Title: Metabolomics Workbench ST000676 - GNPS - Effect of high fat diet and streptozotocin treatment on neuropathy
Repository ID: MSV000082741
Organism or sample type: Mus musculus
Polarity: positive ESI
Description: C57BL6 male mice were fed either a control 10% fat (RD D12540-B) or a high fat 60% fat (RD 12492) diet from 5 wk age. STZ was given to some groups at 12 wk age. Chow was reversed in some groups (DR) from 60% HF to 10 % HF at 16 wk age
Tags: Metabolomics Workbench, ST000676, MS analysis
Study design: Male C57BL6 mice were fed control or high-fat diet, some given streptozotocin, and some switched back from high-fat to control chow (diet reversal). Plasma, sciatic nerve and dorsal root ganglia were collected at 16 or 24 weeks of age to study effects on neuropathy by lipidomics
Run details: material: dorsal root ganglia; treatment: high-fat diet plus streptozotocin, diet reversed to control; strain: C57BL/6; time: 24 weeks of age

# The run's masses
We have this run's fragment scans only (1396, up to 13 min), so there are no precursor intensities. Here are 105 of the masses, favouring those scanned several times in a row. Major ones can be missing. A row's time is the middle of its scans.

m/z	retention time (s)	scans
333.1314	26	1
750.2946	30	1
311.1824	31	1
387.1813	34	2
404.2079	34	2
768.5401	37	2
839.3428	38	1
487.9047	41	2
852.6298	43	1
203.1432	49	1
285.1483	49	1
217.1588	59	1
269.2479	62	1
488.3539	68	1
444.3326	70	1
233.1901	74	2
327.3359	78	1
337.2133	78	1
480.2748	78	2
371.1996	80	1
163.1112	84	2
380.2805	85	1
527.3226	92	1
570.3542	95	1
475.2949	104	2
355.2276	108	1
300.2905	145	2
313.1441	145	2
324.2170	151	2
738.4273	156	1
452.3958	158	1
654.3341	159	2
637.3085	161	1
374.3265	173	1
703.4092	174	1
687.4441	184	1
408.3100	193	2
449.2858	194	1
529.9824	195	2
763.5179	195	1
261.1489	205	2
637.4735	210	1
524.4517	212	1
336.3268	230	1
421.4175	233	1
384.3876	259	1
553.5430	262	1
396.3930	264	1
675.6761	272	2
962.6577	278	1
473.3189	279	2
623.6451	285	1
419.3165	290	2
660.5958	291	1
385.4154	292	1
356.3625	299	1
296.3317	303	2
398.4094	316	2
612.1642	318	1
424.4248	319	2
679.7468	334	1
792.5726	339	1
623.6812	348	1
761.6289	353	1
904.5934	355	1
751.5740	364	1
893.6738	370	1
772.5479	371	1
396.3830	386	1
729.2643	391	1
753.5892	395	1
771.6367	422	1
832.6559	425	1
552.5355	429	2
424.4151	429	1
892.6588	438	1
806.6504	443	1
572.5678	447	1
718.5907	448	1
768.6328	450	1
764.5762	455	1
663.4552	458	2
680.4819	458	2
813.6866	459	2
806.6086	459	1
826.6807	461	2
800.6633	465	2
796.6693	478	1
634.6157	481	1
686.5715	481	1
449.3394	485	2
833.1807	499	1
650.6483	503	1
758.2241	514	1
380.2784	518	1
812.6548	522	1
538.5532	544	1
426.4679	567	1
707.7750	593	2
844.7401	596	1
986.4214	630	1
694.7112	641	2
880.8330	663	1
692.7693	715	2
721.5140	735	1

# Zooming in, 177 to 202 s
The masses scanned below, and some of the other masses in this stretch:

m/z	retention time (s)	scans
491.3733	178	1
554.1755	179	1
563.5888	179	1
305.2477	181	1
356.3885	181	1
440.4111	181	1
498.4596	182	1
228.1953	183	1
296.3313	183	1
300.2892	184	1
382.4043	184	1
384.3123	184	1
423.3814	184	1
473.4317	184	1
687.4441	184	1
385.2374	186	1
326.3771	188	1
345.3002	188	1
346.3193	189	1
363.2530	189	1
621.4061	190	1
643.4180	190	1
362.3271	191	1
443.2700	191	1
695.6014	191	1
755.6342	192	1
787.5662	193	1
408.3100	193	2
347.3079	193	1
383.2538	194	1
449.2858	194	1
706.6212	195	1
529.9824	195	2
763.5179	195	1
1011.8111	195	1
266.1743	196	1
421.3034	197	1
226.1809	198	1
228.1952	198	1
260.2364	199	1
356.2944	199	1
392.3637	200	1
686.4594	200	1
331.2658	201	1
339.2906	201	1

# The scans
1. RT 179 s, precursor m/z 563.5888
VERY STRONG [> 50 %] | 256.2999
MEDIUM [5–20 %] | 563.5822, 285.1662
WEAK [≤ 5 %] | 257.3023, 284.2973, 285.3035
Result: Best ion formula, uncertain: C37H75N2O+.
Peak formulas, by exact mass:
256.2999 C17H38N+
563.5822 precursor

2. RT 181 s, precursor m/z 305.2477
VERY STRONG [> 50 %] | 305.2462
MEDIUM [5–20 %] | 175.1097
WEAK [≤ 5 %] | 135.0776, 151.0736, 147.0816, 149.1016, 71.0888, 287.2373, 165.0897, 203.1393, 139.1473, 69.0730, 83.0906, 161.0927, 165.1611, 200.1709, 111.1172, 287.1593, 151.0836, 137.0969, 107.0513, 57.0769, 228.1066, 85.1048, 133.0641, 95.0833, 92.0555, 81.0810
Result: Composition C20H33O2+; not identified further. A better scan would help confirm this.

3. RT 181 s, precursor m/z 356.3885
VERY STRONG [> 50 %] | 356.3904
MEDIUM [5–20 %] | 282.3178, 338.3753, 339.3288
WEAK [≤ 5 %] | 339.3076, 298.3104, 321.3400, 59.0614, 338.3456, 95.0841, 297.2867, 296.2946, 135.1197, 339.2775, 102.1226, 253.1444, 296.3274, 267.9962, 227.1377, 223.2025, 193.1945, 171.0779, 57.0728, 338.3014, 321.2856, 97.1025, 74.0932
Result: Best ion formula, uncertain: C23H50NO+. A better scan would help confirm this.

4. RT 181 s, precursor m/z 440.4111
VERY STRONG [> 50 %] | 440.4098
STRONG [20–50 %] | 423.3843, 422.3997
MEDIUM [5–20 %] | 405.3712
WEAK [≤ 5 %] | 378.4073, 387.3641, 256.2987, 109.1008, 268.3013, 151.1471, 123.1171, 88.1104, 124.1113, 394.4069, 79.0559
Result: Composition C27H54NO3+; not identified further.
Peak formulas, by exact mass:
109.1008 C8H13+
123.1171 C9H15+
151.1471 C11H19+
256.2987 C17H38N+
268.3013 C18H38N+
378.4073 C26H52N+ (loss of CH2O3)
387.3641 C27H47O+ (loss of 2 H2O + NH3)
405.3712 C27H49O2+ (loss of H2O + NH3)
422.3997 C27H52NO2+ (loss of H2O)
423.3843 C27H51O3+ (loss of NH3)
440.4098 precursor

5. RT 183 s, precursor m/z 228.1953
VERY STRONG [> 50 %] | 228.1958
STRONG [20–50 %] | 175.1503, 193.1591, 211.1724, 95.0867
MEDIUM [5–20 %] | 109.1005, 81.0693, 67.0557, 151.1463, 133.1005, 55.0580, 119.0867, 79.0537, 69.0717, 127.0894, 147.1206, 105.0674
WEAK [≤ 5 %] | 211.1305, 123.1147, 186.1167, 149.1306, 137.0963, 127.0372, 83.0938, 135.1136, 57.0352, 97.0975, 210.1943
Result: Composition C13H26NO2+; not identified further. A better scan would help confirm this.

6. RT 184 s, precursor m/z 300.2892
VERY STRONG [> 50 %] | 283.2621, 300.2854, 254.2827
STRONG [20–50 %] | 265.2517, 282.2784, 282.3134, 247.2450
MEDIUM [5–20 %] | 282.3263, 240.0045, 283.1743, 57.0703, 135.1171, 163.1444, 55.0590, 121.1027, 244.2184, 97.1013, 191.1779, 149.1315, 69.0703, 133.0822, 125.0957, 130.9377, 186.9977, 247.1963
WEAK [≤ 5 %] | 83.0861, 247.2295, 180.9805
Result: Losses from the precursor: NH3 to 283.2621, H2O to 282.2784, H2O + NH3 to 265.2517, CH2O2 to 254.2827. Formula candidates: C18H38NO2+ 0.88. If right, neutral C18H37NO2, [M+H]+. Under C18H38NO2+: fragments: 283.2621 C18H35O2+, 282.2784 C18H36NO+, 265.2517 C18H33O+, 254.2827 C17H36N+, 149.1315 C11H17+, 135.1171 C10H15+, 125.0957 C8H13O+, 97.1013 C7H13+, 83.0861 C6H11+, 69.0703 C5H9+, 57.0703 C4H9+.

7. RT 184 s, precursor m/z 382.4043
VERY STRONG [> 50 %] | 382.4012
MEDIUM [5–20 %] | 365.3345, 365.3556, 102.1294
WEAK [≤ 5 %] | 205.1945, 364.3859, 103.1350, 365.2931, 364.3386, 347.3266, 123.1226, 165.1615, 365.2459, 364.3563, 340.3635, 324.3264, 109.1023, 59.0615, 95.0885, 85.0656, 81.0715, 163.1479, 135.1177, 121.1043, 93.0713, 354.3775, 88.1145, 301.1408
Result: Fragments with one fitting formula: 163.1479 C12H19+, 135.1177 C10H15+, 85.0656 C5H9O+.

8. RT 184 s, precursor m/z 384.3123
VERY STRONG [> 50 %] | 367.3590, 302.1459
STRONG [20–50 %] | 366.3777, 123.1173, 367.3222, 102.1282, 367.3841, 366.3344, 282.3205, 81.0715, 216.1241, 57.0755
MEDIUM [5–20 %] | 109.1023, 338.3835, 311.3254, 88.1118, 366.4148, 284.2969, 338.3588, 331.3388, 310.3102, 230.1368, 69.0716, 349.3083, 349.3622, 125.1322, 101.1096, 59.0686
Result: Best ion formula, uncertain: C22H42NO4+.

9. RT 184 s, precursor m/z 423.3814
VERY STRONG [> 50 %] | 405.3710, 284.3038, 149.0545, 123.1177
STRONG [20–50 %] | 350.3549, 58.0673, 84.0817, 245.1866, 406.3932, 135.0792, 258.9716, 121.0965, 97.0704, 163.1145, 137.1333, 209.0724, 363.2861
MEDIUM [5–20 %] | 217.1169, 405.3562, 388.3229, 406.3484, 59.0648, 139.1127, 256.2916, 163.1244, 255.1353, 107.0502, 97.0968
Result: Losses from the precursor: H2O to 405.3710. Fragments with one fitting formula: 139.1127 C9H15O+, 137.1333 C10H17+, 123.1177 C9H15+, 121.0965 C4H13N2O2+, 84.0817 C5H10N+. Possible markers: 84.0817 (lysine or pipecolate immonium).

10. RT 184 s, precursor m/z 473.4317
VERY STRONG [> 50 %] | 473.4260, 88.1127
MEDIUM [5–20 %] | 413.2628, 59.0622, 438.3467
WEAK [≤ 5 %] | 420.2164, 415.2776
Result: Fragments with one fitting formula: 88.1127 C5H14N+. Formula candidates: C27H57N2O4+ 0.18.

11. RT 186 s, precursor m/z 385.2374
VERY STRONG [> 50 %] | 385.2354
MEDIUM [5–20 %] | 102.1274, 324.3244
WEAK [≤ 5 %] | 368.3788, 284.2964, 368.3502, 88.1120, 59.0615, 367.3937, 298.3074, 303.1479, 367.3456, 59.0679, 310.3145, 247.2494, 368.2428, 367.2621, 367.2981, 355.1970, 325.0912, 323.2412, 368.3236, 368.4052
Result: Fragments with one fitting formula: 102.1274 C6H16N+, 88.1120 C5H14N+.

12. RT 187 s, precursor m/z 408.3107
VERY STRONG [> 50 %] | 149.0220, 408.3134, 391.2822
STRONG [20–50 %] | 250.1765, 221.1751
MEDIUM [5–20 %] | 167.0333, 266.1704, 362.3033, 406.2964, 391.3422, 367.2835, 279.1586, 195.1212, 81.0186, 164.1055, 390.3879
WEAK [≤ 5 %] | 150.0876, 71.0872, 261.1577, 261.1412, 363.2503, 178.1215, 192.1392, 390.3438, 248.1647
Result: C24H42NO4+; most likely C24H38O4 as [M+NH4]+. No structure assigned.

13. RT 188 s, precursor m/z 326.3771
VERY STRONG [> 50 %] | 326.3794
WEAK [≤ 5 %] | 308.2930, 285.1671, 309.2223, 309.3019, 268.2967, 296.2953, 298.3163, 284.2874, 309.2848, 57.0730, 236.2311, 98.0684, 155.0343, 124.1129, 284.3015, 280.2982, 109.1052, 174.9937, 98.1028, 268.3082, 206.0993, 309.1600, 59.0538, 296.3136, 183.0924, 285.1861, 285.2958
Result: Best ion formula, uncertain: C22H48N+. A better scan would help confirm this.

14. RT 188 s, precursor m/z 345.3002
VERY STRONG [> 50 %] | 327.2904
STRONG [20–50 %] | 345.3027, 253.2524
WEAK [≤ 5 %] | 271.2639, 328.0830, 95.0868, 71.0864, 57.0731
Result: Composition C20H41O4+; not identified further. Likely class: Glycerolipids.
Peak formulas, by exact mass:
253.2524 C17H33O+ (loss of C3H8O3)
271.2639 C17H35O2+ (loss of C3H6O2)
327.2904 C20H39O3+ (loss of H2O)
345.3027 precursor

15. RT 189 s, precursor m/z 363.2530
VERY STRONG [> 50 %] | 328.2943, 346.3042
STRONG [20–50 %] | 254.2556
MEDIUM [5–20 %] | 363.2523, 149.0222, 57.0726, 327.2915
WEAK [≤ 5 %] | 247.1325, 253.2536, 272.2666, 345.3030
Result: Best ion formula, uncertain: C22H35O4+. Some main peaks are unassigned, so the spectrum may be mixed.

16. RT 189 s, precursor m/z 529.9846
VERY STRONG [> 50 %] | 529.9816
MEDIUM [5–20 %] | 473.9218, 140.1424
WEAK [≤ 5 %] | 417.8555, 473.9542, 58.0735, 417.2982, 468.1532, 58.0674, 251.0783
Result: Losses from the precursor: C4H8 to 473.9218. Fragments with one fitting formula: 140.1424 C9H18N+.

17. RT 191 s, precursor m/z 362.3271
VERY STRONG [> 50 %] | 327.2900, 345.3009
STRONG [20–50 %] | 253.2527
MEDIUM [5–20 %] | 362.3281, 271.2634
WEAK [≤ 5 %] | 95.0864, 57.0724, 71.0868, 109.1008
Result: Composition C20H44NO4+; not identified further. Likely class: Glycerolipids.
Peak formulas, by exact mass:
95.0864 C7H11+
253.2527 C17H33O+
271.2634 C17H35O2+ (loss of C3H9NO2)
327.2900 C20H39O3+ (loss of H2O + NH3)
345.3009 C20H41O4+ (loss of NH3)
362.3281 precursor

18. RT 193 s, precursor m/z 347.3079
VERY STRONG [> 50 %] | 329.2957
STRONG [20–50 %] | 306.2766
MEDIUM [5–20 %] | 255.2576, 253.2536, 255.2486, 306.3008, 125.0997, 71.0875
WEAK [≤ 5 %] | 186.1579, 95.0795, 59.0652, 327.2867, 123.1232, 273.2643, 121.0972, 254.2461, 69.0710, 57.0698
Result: Losses from the precursor: H2O to 329.2957. Formula candidates: C22H39N2O+ 0.57. If right, neutral C22H38N2O, [M+H]+. Under C22H39N2O+: peaks explained: 329.2957 C22H37N2+, 253.2536 C17H33O+.

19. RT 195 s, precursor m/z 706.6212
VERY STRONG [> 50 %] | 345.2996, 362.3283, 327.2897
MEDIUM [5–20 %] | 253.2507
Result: A weak lead: MG 17:0, C20H40O4, [2M+NH4]+. Another ion of the same compound would help confirm this.
Peak formulas, by exact mass:
327.2897 C20H39O3+
345.2996 C20H41O4+
362.3283 C20H44NO4+

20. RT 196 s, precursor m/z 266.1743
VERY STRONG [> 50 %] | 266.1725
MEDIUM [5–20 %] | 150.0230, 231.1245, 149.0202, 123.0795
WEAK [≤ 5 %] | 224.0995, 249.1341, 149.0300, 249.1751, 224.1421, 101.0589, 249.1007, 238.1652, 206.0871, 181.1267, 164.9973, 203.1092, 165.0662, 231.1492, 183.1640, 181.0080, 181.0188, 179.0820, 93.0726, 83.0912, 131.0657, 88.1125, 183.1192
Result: Best ion formula, uncertain: C13H25NNaO3+. Another ion of the same compound would help confirm this.

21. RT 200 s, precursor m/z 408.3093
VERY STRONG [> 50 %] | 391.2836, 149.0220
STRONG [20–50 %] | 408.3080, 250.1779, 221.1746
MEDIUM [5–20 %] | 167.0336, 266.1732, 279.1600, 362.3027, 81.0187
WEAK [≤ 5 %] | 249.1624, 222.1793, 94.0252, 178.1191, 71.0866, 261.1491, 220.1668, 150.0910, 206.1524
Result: C24H42NO4+; most likely C24H38O4 as [M+NH4]+. No structure assigned. Likely class: Benzene and substituted derivatives.
Peak formulas, by exact mass:
167.0336 C8H7O4+
221.1746 C11H25O4+
266.1732 C15H24NO3+
279.1600 C16H23O4+
362.3027 C23H40NO2+ (loss of CH2O2)
391.2836 C24H39O4+ (loss of NH3)
408.3080 precursor

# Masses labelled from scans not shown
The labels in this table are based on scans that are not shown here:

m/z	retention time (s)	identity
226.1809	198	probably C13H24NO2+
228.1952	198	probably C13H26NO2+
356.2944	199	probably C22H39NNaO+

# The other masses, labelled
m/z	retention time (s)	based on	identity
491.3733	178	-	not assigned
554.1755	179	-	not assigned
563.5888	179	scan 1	tentatively C37H75N2O+
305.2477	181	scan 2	probably C20H33O2+
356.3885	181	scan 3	tentatively C23H50NO+
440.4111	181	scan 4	C27H54NO3+
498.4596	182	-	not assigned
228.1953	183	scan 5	probably C13H26NO2+
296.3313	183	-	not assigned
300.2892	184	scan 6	not assigned
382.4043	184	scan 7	not assigned
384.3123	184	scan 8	tentatively C22H42NO4+
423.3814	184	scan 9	not assigned
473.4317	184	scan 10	not assigned
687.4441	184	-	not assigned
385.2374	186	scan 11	not assigned
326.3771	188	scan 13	tentatively C22H48N+
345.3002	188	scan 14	C20H41O4+
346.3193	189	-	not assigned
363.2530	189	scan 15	tentatively C22H35O4+ (the spectrum may be mixed)
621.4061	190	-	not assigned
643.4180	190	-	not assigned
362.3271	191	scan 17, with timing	probably [M+NH4]+ of the molecule that gives 706.6212 (tentatively MG 17:0)
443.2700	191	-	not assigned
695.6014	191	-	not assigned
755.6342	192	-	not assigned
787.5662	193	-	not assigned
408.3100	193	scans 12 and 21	probably C24H38O4 [M+NH4]+
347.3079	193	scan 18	not assigned
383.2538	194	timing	probably [M+K]+ of the molecule that gives 706.6212 (tentatively MG 17:0)
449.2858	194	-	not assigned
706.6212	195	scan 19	tentatively MG 17:0, C20H40O4 [2M+NH4]+
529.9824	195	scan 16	not assigned
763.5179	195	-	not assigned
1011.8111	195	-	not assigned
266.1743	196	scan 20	tentatively C13H25NNaO3+
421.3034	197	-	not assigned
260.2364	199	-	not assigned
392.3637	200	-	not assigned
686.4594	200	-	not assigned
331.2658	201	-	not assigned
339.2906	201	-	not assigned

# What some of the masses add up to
- At 195 s, 3 masses probably come from one molecule, tentatively MG 17:0 (C20H40O4): 706.6212 [2M+NH4]+, 362.3271 [M+NH4]+ and 383.2538 [M+K]+.